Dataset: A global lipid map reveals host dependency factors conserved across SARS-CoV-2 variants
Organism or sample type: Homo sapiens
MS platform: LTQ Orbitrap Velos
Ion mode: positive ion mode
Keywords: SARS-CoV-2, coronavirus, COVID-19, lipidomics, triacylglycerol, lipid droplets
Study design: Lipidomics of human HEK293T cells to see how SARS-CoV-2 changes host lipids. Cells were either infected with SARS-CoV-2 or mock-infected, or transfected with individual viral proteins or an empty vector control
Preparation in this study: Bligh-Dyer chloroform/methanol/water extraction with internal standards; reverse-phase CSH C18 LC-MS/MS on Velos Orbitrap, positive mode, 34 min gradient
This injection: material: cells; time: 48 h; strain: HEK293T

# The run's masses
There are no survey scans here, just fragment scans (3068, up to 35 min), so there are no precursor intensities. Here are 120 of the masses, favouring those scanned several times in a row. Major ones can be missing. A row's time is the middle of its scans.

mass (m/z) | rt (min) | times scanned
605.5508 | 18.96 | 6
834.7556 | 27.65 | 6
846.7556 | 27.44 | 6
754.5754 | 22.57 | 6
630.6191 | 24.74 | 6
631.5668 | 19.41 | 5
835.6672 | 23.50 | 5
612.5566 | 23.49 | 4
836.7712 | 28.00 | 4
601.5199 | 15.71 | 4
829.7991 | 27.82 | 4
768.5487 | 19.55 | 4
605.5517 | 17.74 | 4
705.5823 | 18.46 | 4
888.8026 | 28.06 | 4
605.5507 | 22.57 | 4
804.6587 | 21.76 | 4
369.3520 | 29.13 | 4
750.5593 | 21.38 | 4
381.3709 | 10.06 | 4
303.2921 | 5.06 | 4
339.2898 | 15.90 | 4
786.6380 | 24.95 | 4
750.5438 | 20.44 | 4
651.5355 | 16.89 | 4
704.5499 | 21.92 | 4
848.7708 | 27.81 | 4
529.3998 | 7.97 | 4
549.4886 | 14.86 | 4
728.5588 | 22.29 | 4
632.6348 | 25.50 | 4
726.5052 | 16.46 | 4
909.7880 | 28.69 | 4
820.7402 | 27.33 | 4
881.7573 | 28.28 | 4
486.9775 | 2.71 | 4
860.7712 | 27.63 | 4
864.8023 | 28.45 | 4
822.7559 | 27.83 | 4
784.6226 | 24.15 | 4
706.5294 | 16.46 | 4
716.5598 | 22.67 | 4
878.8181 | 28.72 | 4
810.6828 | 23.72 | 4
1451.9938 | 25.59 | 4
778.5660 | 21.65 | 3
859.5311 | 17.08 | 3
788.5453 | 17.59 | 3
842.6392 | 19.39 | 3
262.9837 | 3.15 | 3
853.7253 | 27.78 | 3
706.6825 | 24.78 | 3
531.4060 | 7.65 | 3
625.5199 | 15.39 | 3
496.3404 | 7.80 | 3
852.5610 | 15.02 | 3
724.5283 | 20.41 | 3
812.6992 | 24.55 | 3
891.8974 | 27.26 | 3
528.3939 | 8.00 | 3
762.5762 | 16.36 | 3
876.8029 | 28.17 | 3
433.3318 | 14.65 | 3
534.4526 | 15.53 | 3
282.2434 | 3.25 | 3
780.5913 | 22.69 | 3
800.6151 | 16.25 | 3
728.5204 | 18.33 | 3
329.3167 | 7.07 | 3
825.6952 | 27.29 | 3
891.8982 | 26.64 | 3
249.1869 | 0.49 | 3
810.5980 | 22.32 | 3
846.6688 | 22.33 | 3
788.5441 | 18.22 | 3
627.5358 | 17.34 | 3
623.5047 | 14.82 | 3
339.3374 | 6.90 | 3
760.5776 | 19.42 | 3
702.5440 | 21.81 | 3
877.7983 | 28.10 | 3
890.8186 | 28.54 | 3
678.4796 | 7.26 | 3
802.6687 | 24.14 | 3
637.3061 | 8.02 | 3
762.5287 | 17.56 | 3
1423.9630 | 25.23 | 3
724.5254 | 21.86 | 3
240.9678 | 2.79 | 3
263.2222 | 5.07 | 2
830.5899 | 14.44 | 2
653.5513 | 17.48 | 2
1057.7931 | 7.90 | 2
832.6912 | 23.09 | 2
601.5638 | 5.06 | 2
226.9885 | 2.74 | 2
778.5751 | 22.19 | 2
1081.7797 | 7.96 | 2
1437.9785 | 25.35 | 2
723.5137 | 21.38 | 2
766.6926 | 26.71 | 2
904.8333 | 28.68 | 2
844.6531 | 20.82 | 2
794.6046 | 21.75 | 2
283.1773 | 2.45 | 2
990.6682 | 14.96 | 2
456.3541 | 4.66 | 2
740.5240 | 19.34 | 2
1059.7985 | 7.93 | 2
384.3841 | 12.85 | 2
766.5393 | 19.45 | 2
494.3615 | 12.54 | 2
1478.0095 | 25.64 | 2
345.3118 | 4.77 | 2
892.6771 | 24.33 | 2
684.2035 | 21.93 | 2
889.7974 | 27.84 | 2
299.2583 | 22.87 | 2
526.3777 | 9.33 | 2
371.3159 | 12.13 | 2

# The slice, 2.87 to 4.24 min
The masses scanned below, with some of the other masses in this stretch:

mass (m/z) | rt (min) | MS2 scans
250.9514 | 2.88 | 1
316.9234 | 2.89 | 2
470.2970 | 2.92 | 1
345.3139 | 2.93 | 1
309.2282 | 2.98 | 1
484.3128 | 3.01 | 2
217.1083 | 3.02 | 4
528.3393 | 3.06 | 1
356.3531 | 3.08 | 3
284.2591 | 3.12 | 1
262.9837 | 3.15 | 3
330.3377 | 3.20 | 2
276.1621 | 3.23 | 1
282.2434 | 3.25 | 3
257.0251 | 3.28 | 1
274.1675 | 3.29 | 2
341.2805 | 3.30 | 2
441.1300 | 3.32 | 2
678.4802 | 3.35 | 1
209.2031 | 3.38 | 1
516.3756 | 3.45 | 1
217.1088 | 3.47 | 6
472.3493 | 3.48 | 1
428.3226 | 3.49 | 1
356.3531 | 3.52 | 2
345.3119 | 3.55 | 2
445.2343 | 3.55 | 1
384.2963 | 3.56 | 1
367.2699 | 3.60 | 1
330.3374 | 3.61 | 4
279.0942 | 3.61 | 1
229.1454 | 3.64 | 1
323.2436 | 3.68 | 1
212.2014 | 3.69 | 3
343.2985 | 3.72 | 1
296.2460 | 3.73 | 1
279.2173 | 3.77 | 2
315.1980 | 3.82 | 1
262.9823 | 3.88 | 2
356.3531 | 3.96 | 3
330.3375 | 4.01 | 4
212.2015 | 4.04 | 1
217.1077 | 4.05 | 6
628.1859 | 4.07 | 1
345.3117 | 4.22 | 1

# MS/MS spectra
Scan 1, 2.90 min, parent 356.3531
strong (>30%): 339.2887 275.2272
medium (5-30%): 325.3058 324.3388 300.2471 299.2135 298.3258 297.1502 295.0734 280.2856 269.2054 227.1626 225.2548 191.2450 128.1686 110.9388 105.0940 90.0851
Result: Ion formula probably C22H46NO2+. A better scan would help confirm this. Some main peaks are unassigned, so the spectrum may be mixed.

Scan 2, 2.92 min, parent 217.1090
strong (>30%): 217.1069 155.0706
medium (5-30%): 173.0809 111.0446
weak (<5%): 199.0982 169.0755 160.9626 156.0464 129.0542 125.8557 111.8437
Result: Losses from the precursor: H2O to 199.0982. Fragments with one fitting formula: 155.0706 C8H11O3+, 111.0446 C6H7O2+.

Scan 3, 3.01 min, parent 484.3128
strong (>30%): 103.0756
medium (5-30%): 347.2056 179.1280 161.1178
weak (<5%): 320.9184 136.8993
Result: Fragments with one fitting formula: 161.1178 C8H17O3+, 103.0756 C5H11O2+.

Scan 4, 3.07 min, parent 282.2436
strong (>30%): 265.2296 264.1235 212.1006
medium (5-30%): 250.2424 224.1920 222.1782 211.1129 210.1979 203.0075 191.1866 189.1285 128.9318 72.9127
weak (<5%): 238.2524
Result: Ion formula probably C17H32NO2+. A better scan would help confirm this. Some main peaks are unassigned, so the spectrum may be mixed.

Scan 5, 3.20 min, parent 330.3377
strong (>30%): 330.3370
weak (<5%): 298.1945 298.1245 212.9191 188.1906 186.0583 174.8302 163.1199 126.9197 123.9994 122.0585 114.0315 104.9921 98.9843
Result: Ion formula probably C20H44NO2+. A better scan would help confirm this.

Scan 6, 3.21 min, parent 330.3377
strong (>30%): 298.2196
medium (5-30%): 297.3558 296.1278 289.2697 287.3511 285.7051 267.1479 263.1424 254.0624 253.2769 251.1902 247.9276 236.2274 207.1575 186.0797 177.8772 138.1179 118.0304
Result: Ion formula probably C20H44NO2+. A better scan would help confirm this. Some main peaks are unassigned, so the spectrum may be mixed.

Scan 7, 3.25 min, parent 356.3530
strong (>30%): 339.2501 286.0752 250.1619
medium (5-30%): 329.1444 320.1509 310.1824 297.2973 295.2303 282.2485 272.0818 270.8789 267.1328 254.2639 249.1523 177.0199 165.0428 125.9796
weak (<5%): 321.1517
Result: Ion formula probably C22H46NO2+. Some main peaks are unassigned, so the spectrum may be mixed.

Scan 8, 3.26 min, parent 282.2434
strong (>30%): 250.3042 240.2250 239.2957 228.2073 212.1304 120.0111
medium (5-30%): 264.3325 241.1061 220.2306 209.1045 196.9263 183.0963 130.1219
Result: Ion formula probably C17H32NO2+. A better scan would help confirm this. Some main peaks are unassigned, so the spectrum may be mixed.

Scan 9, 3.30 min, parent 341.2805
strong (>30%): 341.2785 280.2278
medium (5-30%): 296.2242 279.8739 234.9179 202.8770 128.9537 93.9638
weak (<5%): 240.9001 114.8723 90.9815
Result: Ion formula probably C19H37N2O3+. A better scan would help confirm this. Confidence 0.84.
Peak assignments: 280.2278 = C17H30NO2+; 341.2785 = precursor

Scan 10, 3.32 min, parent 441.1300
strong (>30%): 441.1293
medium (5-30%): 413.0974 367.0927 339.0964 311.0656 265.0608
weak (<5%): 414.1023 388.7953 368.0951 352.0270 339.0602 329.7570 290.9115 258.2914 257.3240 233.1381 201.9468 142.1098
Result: Formula candidates: C22H21N2O8+, score 0.47.

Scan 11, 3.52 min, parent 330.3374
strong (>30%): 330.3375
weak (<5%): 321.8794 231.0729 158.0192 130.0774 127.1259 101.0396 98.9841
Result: Ion formula probably C20H44NO2+. A better scan would help confirm this.

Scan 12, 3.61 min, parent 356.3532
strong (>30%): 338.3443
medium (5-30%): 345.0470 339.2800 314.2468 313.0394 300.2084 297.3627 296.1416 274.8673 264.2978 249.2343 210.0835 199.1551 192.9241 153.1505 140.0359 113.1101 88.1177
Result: Ion formula probably C22H46NO2+. A better scan would help confirm this. Some main peaks are unassigned, so the spectrum may be mixed.

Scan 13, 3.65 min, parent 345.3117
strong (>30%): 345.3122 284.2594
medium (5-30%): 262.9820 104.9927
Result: Formula candidates: C19H41N2O3+, score 0.27.

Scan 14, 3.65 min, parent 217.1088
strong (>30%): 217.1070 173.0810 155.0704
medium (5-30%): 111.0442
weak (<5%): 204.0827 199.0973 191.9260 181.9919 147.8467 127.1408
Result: Fragments with one fitting formula: 173.0810 C8H13O4+, 155.0704 C8H11O3+, 111.0442 C6H7O2+.

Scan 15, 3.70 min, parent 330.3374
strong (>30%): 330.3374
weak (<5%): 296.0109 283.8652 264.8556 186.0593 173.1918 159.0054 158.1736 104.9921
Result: Ion formula probably C20H44NO2+.

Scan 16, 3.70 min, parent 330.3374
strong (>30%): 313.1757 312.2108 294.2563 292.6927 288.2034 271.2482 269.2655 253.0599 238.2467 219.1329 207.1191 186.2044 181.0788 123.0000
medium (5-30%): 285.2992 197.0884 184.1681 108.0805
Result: Ion formula probably C20H44NO2+. Some main peaks are unassigned, so the spectrum may be mixed.

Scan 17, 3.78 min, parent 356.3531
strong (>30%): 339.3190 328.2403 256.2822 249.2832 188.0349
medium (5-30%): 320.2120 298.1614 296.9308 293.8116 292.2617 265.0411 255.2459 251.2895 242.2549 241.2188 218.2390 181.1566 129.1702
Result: Ion formula probably C22H46NO2+. Some main peaks are unassigned, so the spectrum may be mixed.

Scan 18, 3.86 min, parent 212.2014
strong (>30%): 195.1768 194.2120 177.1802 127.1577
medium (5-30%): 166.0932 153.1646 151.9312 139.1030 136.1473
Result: Ion formula probably C13H26NO+. A better scan would help confirm this. Some main peaks are unassigned, so the spectrum may be mixed.

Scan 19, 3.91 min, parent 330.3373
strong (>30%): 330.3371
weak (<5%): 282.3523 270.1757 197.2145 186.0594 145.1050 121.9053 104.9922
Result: Ion formula probably C20H44NO2+.

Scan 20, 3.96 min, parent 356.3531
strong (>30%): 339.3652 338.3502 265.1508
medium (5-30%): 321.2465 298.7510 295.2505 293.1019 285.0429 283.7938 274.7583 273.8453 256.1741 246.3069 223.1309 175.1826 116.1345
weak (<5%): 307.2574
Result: Ion formula probably C22H46NO2+. Some main peaks are unassigned, so the spectrum may be mixed.

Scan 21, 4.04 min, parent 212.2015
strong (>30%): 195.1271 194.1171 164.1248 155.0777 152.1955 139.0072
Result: Ion formula probably C13H26NO+. A better scan would help confirm this. Some main peaks are unassigned, so the spectrum may be mixed.

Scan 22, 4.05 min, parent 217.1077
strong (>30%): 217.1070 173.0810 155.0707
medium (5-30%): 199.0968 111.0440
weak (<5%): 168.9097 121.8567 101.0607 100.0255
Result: Losses from the precursor: H2O to 199.0968. Formula candidates: C10H17O5+, score 0.88. Top candidate: [M+H]+ of C10H16O5. If C10H17O5+: peaks explained: 199.0968 C10H15O4+, 173.0810 C8H13O4+, 155.0707 C8H11O3+, 111.0440 C6H7O2+, 101.0607 C5H9O2+.

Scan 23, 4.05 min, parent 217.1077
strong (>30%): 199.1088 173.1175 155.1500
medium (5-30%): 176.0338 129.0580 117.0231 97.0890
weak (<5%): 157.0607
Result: Losses from the precursor: CO2 to 173.1175. Fragments with one fitting formula: 173.1175 C9H17O3+.

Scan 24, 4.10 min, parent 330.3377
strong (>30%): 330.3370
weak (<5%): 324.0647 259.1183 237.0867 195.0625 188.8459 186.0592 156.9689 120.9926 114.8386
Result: Ion formula probably C20H44NO2+. A better scan would help confirm this.

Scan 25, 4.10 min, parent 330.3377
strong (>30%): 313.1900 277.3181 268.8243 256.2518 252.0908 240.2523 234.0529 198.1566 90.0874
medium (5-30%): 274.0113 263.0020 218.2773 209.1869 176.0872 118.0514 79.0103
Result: Ion formula probably C20H44NO2+. A better scan would help confirm this. Some main peaks are unassigned, so the spectrum may be mixed.

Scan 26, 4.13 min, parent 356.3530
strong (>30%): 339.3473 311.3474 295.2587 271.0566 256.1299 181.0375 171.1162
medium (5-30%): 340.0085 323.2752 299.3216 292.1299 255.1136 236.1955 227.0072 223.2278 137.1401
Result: Ion formula probably C22H46NO2+. A better scan would help confirm this. Some main peaks are unassigned, so the spectrum may be mixed.

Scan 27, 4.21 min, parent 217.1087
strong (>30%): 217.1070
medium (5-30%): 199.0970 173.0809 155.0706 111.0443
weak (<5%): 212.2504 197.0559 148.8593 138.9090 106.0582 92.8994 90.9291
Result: Fragments with one fitting formula: 155.0706 C8H11O3+, 111.0443 C6H7O2+.

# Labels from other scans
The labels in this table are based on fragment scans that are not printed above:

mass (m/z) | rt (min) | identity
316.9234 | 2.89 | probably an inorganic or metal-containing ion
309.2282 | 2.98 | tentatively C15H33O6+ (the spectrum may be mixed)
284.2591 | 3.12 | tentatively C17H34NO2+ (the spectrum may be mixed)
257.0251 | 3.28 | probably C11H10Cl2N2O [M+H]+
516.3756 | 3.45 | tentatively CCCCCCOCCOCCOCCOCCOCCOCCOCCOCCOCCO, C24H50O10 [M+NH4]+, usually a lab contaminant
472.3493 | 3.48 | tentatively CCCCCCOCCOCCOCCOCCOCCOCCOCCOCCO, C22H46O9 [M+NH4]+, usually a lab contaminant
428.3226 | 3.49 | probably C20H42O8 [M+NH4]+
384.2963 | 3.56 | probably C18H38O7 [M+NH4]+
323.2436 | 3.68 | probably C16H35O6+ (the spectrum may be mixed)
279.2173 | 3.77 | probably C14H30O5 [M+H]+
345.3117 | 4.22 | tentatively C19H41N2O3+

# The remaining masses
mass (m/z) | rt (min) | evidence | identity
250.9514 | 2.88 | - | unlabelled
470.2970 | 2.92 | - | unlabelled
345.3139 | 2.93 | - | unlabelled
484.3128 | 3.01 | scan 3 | unlabelled
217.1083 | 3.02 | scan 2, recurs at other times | unlabelled (perhaps background, or a peak's tail)
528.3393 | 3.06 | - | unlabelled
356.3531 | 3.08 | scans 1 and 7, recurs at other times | tentatively C22H46NO2+ (the spectrum may be mixed) (perhaps background, or a peak's tail)
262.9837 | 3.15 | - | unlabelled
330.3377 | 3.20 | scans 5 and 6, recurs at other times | tentatively C20H44NO2+ (perhaps background, or a peak's tail)
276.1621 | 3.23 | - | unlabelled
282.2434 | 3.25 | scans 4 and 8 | tentatively C17H32NO2+ (the spectrum may be mixed)
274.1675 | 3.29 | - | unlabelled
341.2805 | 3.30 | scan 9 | tentatively C19H37N2O3+
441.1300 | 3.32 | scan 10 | unlabelled
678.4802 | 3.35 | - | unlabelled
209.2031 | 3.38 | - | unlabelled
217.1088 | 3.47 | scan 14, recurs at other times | unlabelled (perhaps background, or a peak's tail)
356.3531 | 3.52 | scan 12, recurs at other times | tentatively C22H46NO2+ (the spectrum may be mixed) (perhaps background, or a peak's tail)
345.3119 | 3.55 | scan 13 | unlabelled
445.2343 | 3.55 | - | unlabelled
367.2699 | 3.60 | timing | probably [M+H]+ of the molecule that gives 384.2963 (C18H38O7)
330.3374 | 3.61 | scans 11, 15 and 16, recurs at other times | tentatively C20H44NO2+ (perhaps background, or a peak's tail)
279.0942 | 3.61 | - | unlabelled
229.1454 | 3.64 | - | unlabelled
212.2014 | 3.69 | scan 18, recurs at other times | tentatively C13H26NO+ (the spectrum may be mixed) (perhaps background, or a peak's tail)
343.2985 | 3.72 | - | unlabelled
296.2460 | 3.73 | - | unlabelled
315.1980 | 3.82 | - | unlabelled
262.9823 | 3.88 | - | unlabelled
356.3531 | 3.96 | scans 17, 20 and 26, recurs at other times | tentatively C22H46NO2+ (the spectrum may be mixed) (perhaps background, or a peak's tail)
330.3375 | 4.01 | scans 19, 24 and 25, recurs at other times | tentatively C20H44NO2+ (perhaps background, or a peak's tail)
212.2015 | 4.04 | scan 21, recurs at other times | tentatively C13H26NO+ (the spectrum may be mixed) (perhaps background, or a peak's tail)
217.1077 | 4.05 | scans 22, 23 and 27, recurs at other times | unlabelled (perhaps background, or a peak's tail)
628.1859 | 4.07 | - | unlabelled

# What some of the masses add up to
- At 3.56 min, 2 masses probably come from one molecule, C18H38O7: 384.2963 [M+NH4]+ and 367.2699 [M+H]+.